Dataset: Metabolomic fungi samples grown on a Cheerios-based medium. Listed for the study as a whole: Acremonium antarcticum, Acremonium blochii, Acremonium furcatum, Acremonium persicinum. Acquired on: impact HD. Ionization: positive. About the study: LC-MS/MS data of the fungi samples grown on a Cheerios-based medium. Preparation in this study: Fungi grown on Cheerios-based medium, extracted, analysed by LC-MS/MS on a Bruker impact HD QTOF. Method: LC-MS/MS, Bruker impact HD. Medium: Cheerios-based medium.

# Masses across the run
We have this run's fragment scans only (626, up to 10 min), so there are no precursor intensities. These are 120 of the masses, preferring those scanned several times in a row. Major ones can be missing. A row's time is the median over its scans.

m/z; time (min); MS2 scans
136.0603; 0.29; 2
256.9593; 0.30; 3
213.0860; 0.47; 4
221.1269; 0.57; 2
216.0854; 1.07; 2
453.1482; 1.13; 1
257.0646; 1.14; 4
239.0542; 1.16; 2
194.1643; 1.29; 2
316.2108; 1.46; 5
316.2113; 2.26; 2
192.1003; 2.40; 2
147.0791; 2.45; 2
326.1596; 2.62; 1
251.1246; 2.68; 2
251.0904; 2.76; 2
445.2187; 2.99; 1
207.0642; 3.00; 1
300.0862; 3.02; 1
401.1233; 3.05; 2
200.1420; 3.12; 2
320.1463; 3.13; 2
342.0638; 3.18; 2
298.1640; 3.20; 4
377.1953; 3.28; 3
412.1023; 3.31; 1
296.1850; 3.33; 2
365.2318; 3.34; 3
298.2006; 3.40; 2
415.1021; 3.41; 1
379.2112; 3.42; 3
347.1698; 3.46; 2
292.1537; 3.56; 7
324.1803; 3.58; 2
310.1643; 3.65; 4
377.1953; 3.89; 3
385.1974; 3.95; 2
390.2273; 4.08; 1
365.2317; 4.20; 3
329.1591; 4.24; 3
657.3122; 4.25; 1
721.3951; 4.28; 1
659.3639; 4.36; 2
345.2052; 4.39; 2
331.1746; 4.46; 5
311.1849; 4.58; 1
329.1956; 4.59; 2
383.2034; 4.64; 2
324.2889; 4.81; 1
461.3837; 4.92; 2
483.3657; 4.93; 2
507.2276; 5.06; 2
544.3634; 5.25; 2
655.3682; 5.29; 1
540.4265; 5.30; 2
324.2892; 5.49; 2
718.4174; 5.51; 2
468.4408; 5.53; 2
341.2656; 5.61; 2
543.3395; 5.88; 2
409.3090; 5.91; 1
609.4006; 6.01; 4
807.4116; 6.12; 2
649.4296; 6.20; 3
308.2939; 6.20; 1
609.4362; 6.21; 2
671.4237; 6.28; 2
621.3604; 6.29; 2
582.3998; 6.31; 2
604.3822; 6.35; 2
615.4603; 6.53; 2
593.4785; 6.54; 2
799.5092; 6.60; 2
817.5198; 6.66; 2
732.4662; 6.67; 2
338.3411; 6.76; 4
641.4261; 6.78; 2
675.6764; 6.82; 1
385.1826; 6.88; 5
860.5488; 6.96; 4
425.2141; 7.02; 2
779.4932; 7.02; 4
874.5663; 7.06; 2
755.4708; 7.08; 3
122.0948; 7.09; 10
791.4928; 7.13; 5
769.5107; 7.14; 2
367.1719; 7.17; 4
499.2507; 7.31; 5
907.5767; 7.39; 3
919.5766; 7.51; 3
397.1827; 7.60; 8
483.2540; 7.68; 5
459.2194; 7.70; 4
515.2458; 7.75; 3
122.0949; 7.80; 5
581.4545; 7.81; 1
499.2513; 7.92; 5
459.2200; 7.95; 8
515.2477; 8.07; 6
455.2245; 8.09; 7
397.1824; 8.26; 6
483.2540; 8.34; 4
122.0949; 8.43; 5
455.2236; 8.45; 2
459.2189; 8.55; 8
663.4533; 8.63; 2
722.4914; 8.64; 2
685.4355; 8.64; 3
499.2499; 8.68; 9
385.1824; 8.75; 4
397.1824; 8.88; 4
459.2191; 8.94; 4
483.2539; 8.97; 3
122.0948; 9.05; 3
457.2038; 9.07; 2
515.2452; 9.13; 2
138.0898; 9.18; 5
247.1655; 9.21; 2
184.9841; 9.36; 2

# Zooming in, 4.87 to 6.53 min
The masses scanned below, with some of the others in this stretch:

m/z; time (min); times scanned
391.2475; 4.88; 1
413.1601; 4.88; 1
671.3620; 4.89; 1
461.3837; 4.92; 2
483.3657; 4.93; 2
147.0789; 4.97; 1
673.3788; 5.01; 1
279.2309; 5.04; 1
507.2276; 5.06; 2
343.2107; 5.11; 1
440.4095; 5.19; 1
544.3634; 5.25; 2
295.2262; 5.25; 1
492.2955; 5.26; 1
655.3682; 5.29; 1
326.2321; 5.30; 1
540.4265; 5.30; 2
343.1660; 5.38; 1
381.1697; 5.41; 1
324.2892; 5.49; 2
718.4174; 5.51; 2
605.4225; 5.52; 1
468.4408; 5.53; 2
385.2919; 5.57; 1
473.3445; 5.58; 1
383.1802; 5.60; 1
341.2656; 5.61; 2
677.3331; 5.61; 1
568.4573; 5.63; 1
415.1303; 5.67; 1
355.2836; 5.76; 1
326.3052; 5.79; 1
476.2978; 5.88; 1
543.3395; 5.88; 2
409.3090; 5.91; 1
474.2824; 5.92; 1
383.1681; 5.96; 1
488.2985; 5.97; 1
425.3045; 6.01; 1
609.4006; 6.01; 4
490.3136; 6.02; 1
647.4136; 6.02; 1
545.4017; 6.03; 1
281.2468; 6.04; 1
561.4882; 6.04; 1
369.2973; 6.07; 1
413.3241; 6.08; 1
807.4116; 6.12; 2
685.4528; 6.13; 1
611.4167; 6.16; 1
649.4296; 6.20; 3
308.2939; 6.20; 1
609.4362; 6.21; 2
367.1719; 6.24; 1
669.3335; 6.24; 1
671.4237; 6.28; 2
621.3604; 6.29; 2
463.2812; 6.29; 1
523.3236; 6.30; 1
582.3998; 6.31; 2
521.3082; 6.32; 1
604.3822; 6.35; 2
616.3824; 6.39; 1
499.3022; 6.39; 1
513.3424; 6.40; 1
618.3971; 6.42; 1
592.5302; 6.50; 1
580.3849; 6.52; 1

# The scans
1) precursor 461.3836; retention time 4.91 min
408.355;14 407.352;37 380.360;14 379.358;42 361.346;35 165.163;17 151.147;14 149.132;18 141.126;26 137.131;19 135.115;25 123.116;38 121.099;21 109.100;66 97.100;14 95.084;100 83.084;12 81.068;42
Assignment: C26H53O6+; most likely C26H52O6 as [M+H]+. No structure assigned. A better scan would help confirm this. (p = 0.72).
Annotated peaks: m/z 81.068 C6H9+ | m/z 95.084 C7H11+ | m/z 97.100 C7H13+ | m/z 109.100 C8H13+ | m/z 121.099 C9H13+ | m/z 123.116 C9H15+ | m/z 135.115 C10H15+ | m/z 137.131 C10H17+ | m/z 141.126 C9H17O+ | m/z 149.132 C11H17+ | m/z 151.147 C11H19+ | m/z 165.163 C12H21+

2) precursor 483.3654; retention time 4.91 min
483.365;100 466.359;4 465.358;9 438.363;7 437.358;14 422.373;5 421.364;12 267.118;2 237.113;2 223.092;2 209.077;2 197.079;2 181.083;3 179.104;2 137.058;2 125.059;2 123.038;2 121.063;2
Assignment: Elutes with scan 1, and the two masses fit one molecule, C26H52O6, as [M+H]+ there and [M+Na]+ here. Going by this scan only: Precursor loses CH2O2 to 437.358. Small ions: 125.059 C7H9O2+. Formula: undetermined. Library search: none.

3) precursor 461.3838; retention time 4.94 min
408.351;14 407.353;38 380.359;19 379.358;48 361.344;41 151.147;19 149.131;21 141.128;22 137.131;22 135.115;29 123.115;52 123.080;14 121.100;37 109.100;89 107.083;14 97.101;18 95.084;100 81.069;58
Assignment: Ion formula probably C26H53O6+. A better scan would help confirm this. (p = 0.69).
Annotated peaks: m/z 81.069 C6H9+ | m/z 95.084 C7H11+ | m/z 97.101 C7H13+ | m/z 109.100 C8H13+ | m/z 121.100 C9H13+ | m/z 123.115 C9H15+ | m/z 135.115 C10H15+ | m/z 137.131 C10H17+ | m/z 149.131 C11H17+ | m/z 151.147 C11H19+ | m/z 361.344 C25H45O+

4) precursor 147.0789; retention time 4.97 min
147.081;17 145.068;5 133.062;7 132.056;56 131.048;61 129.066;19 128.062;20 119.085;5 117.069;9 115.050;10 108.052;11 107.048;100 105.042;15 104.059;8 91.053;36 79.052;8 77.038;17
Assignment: C10H11O+; most likely C10H10O as [M+H]+. No structure assigned. (p = 0.86).
Annotated peaks: m/z 77.038 C6H5+ (C4H6O lost) | m/z 91.053 C7H7+ (C3H4O lost) | m/z 107.048 C7H7O+ (C3H4 lost) | m/z 117.069 C9H9+ (CH2O lost) | m/z 131.048 C9H7O+ (CH4 lost) | m/z 132.056 C9H8O+•

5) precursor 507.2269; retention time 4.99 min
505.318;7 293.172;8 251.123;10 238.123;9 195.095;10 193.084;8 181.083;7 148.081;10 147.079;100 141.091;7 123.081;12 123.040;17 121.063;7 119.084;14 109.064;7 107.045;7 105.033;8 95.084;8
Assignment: Tentatively Asperphenamate, O=C(NC(COC(=O)C(Cc1ccccc1)NC(=O)c1ccccc1)Cc1ccccc1)c1ccccc1 (C32H30N2O4, [M+H]+). A better scan would help confirm this. (p = 0.56).
Structure candidates for C32H30N2O4 [M+H]+, most likely first: 0.56 Asperphenamate, O=C(NC(COC(=O)C(Cc1ccccc1)NC(=O)c1ccccc1)Cc1ccccc1)c1ccccc1 | 0.07 Aurantiamide benzoate, O=C(NC(Cc1ccccc1)C(=O)NC(COC(=O)c1ccccc1)Cc1ccccc1)c1ccccc1 | 0.37 not listed
Annotated peaks: m/z 95.084 C7H11+ | m/z 105.033 C7H5O+ | m/z 109.064 C7H9O+ | m/z 119.084 C9H11+ | m/z 121.063 C8H9O+ | m/z 141.091 C8H13O2+ | m/z 147.079 C10H11O+ | m/z 181.083 C10H13O3+ | m/z 193.084 C11H13O3+

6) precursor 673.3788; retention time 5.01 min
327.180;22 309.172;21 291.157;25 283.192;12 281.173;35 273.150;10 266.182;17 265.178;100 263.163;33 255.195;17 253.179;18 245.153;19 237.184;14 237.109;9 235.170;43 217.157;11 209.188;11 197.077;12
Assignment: Formula: undetermined. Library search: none.

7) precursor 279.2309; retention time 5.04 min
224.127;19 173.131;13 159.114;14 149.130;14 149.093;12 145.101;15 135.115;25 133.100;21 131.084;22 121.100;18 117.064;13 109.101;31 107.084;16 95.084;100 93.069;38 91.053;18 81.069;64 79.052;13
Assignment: Ion formula C18H31O2+; adduct and structure open. A better scan would help confirm this. (p = 0.96).
Annotated peaks: m/z 81.069 C6H9+ (C12H22O2 lost) | m/z 91.053 C7H7+ (C11H24O2 lost) | m/z 93.069 C7H9+ (C11H22O2 lost) | m/z 95.084 C7H11+ (C11H20O2 lost) | m/z 107.084 C8H11+ (C10H20O2 lost) | m/z 121.100 C9H13+ (C9H18O2 lost) | m/z 131.084 C10H11+ | m/z 133.100 C10H13+ (C8H18O2 lost) | m/z 135.115 C10H15+ (C8H16O2 lost) | m/z 149.130 C11H17+ (C7H14O2 lost)

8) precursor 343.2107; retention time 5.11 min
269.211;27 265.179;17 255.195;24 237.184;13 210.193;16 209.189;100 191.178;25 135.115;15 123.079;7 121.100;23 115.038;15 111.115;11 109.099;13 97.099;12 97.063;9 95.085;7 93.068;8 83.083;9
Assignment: Small ions: 135.115 C10H15+, 121.100 C9H13+, 115.038 C5H7O3+, 111.115 C8H15+, 109.099 C8H13+, 95.085 C7H11+. Formula: undetermined. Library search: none.

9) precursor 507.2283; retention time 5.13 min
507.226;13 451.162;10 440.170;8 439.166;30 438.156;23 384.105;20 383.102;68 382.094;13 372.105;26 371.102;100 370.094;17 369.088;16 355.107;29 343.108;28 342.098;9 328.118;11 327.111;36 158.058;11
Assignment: Ion formula probably C32H31N2O4+. A better scan would help confirm this.

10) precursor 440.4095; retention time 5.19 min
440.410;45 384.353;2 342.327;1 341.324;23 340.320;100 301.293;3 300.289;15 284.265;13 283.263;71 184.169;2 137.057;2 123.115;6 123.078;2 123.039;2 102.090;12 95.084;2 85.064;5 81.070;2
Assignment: Ion formula probably C27H54NO3+. A better scan would help confirm this.

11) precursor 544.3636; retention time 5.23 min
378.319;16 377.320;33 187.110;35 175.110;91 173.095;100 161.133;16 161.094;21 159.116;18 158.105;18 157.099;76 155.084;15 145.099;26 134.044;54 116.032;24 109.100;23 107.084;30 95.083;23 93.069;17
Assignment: Ion formula probably C32H50NO6+. (p = 0.59).
Annotated peaks: m/z 93.069 C7H9+ | m/z 107.084 C8H11+ | m/z 109.100 C8H13+ | m/z 134.044 C4H8NO4+ | m/z 145.099 C11H13+ | m/z 155.084 C12H11+ | m/z 157.099 C12H13+ | m/z 159.116 C12H15+ | m/z 161.094 C11H13O+ | m/z 173.095 C12H13O+ | m/z 175.110 C12H15O+ | m/z 187.110 C13H15O+ | m/z 378.319 C20H44NO5+ (C12H6O lost)

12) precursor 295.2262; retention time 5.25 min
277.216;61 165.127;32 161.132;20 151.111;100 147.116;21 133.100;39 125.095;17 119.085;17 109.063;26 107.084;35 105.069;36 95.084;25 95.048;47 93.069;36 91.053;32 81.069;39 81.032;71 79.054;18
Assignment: A weak lead: FA 18:3;O, C18H30O3, [M+H]+. (p = 0.54).
Annotated peaks: m/z 79.054 C6H7+ | m/z 81.032 C5H5O+ | m/z 81.069 C6H9+ | m/z 91.053 C7H7+ | m/z 93.069 C7H9+ | m/z 95.048 C6H7O+ | m/z 95.084 C7H11+ | m/z 105.069 C8H9+ (C10H22O3 lost) | m/z 107.084 C8H11+ (C10H20O3 lost) | m/z 109.063 C7H9O+ (C11H22O2 lost) | m/z 119.085 C9H11+ (C9H20O3 lost) | m/z 125.095 C8H13O+ (C10H18O2 lost) | m/z 133.100 C10H13+ (C8H18O3 lost) | m/z 147.116 C11H15+ (C7H16O3 lost) | m/z 151.111 C10H15O+ (C8H16O2 lost) | m/z 161.132 C12H17+ (C6H14O3 lost)

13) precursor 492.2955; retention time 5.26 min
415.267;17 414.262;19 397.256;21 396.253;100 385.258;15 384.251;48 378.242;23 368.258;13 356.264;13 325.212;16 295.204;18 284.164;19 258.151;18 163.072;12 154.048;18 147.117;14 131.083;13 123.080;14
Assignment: Formula: undetermined. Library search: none.

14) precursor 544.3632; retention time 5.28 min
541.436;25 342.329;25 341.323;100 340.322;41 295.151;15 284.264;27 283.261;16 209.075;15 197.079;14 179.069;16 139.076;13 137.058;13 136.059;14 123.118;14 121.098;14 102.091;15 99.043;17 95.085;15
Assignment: Small ions: 99.043 C5H7O2+, 95.085 C7H11+. Formula: undetermined. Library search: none.

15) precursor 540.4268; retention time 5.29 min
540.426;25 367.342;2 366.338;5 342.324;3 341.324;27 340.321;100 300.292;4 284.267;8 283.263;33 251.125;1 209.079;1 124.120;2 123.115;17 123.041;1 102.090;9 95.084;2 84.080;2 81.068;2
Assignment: Ion formula C31H58NO6+; adduct and structure open.

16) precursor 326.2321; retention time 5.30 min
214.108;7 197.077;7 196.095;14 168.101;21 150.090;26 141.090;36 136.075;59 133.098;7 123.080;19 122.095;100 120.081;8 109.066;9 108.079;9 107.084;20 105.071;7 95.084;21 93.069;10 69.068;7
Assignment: C18H32NO4+; most likely C18H31NO4 as [M+H]+. No structure assigned. (p = 0.88).
Annotated peaks: m/z 93.069 C7H9+ | m/z 95.084 C7H11+ | m/z 107.084 C8H11+ | m/z 108.079 C7H10N+ | m/z 122.095 C8H12N+ | m/z 136.075 C8H10NO+ (C10H22O3 lost) | m/z 141.090 C8H13O2+ (C10H19NO2 lost) | m/z 150.090 C9H12NO+ (C9H20O3 lost) | m/z 196.095 C10H14NO3+ (C8H18O lost)

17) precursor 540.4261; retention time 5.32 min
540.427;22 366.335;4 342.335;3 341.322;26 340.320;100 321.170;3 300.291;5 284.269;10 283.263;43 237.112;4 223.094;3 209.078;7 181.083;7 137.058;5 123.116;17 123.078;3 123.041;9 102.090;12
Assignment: Ion formula probably C31H58NO6+. A better scan would help confirm this.

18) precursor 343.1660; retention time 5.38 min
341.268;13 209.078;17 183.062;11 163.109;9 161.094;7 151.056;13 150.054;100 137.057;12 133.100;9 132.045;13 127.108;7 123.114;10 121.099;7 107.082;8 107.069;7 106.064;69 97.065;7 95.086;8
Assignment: Small ions: 133.100 C10H13+, 106.064 C7H8N+, 97.065 C6H9O+. Formula: undetermined. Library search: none.

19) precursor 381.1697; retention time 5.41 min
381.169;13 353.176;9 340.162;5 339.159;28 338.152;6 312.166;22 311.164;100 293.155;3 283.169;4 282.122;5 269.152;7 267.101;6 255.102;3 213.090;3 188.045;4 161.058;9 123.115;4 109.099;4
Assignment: Ion formula probably C23H25O5+. A better scan would help confirm this.

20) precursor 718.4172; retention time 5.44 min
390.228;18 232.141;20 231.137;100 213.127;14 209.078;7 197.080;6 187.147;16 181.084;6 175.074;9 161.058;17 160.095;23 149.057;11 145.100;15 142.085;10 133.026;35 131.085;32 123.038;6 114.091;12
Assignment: Small ions: 145.100 C11H13+, 142.085 C7H12NO2+, 131.085 C10H11+, 114.091 C6H12NO+. Formula: undetermined. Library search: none.

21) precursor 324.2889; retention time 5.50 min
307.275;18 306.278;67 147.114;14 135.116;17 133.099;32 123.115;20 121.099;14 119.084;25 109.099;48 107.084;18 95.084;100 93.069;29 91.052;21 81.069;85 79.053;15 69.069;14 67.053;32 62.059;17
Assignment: C20H38NO2+; most likely C20H37NO2 as [M+H]+. No structure assigned. (p = 0.98).
Annotated peaks: m/z 62.059 C2H8NO+ | m/z 67.053 C5H7+ | m/z 69.069 C5H9+ | m/z 79.053 C6H7+ | m/z 81.069 C6H9+ | m/z 91.052 C7H7+ | m/z 93.069 C7H9+ | m/z 95.084 C7H11+ | m/z 107.084 C8H11+ | m/z 109.099 C8H13+ | m/z 119.084 C9H11+ | m/z 121.099 C9H13+ | m/z 123.115 C9H15+ | m/z 133.099 C10H13+ | m/z 135.116 C10H15+ (C10H23NO2 lost)

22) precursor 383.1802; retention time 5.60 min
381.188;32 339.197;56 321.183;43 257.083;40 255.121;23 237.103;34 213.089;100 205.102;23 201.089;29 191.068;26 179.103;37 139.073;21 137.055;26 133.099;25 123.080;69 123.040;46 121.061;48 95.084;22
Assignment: Small ions: 95.084 C7H11+. Formula: undetermined. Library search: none.

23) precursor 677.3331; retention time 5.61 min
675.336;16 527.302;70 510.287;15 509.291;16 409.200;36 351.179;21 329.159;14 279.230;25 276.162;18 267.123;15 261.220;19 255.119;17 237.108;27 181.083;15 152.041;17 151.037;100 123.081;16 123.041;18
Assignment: Formula: undetermined. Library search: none.

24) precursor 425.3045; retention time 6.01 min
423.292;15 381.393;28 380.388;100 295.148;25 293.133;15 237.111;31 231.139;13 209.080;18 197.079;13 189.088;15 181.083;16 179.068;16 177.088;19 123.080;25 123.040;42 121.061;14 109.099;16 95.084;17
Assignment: Ion formula probably C28H41O3+. Some main peaks are unassigned, so the spectrum may be mixed.

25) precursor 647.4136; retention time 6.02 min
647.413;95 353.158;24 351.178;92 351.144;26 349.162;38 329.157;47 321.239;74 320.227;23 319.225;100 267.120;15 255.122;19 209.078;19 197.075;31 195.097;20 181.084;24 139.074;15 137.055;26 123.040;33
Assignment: Formula: undetermined. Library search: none.

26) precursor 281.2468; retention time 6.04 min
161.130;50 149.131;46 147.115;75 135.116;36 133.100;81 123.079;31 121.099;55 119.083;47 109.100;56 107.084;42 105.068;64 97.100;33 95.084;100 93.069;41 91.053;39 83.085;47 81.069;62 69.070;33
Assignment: Ion formula C18H33O2+; adduct and structure open. (p = 1.00).
Annotated peaks: m/z 69.070 C5H9+ | m/z 81.069 C6H9+ | m/z 83.085 C6H11+ (C12H22O2 lost) | m/z 91.053 C7H7+ | m/z 93.069 C7H9+ (C11H24O2 lost) | m/z 95.084 C7H11+ (C11H22O2 lost) | m/z 97.100 C7H13+ (C11H20O2 lost) | m/z 105.068 C8H9+ | m/z 107.084 C8H11+ (C10H22O2 lost) | m/z 109.100 C8H13+ (C10H20O2 lost) | m/z 119.083 C9H11+ | m/z 121.099 C9H13+ (C9H20O2 lost) | m/z 133.100 C10H13+ | m/z 135.116 C10H15+ (C8H18O2 lost) | m/z 147.115 C11H15+ | m/z 149.131 C11H17+ (C7H16O2 lost)

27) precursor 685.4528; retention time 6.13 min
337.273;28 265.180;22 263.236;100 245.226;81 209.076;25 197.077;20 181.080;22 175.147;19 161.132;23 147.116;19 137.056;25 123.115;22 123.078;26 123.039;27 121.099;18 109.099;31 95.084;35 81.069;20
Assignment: Small ions: 123.115 C9H15+, 121.099 C9H13+, 95.084 C7H11+, 81.069 C6H9+. Formula: undetermined. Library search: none.

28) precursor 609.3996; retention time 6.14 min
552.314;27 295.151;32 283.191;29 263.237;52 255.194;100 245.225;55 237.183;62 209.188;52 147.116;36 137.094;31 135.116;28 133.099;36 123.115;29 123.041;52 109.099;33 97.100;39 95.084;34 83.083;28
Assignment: Ion formula probably C34H57O9+. (p = 0.77).
Annotated peaks: m/z 97.100 C7H13+ | m/z 109.099 C8H13+ | m/z 123.115 C9H15+ | m/z 133.099 C10H13+ | m/z 135.116 C10H15+ | m/z 147.116 C11H15+ | m/z 209.188 C14H25O+ | m/z 237.183 C15H25O2+ | m/z 255.194 C15H27O3+ | m/z 295.151 C16H23O5+

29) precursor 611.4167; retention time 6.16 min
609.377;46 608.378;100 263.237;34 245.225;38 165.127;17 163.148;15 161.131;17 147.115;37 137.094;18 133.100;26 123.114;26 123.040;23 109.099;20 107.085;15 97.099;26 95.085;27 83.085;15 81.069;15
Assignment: Small ions: 161.131 C12H17+, 147.115 C11H15+, 133.100 C10H13+, 107.085 C8H11+, 95.085 C7H11+, 83.085 C6H11+, 81.069 C6H9+. Formula: undetermined. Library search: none.

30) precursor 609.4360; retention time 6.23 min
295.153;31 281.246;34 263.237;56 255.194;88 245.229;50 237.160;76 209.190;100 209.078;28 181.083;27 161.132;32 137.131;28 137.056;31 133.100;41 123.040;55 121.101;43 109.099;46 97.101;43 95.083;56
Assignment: Small ions: 137.131 C10H17+, 133.100 C10H13+, 121.101 C9H13+, 97.101 C7H13+. Formula: undetermined. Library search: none.

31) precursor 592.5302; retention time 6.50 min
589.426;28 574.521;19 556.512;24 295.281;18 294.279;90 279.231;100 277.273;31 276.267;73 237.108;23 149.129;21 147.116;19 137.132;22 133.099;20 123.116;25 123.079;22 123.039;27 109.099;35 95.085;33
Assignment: Ion formula probably C37H70NO4+.

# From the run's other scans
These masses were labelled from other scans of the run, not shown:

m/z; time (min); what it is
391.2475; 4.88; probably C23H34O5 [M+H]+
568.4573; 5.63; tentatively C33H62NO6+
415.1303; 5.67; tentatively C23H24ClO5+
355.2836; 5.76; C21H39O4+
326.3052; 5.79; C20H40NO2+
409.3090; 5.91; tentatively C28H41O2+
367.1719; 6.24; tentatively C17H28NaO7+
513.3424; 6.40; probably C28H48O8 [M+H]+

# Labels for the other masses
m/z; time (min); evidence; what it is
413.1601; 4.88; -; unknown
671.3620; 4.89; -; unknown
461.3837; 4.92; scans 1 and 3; probably C26H52O6 [M+H]+
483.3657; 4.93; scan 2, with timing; probably [M+Na]+ of the molecule that gives 461.3837 (C26H52O6)
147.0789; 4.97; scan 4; probably C10H10O [M+H]+
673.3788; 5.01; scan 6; unknown
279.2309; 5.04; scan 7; probably C18H31O2+
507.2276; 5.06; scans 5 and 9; tentatively Asperphenamate, C32H30N2O4 [M+H]+
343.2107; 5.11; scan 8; unknown
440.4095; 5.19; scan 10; tentatively C27H54NO3+
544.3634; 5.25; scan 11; tentatively C32H50NO6+
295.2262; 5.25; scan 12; tentatively FA 18:3;O, C18H30O3 [M+H]+
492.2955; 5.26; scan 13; unknown
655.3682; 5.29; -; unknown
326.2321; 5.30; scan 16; probably C18H31NO4 [M+H]+
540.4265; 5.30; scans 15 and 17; probably C31H58NO6+
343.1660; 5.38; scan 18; unknown
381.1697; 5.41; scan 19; tentatively C23H25O5+
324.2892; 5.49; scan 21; probably C20H37NO2 [M+H]+
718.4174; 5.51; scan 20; unknown
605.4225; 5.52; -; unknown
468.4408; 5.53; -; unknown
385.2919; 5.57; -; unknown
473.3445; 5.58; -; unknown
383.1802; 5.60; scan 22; unknown
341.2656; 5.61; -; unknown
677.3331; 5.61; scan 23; unknown
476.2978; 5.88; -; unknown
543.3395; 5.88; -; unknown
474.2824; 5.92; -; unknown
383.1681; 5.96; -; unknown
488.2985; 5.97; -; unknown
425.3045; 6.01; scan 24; tentatively C28H41O3+ (the spectrum may be mixed)
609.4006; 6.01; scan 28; tentatively C34H57O9+
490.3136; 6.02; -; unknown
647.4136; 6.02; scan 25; unknown
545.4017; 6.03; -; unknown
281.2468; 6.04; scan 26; C18H33O2+
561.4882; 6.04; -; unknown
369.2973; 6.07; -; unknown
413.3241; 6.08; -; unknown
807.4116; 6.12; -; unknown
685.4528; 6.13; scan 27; unknown
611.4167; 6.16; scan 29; unknown
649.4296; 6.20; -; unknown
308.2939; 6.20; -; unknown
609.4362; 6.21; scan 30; unknown
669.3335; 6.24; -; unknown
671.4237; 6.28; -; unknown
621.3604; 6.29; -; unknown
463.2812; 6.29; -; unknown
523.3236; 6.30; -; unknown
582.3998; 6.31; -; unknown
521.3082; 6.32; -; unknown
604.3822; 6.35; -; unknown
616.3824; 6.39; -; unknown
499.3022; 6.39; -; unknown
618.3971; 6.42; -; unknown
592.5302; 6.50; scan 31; tentatively C37H70NO4+
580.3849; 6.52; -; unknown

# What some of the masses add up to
- At 4.92 min, 2 masses probably come from one molecule, C26H52O6: 461.3837 [M+H]+ and 483.3657 [M+Na]+.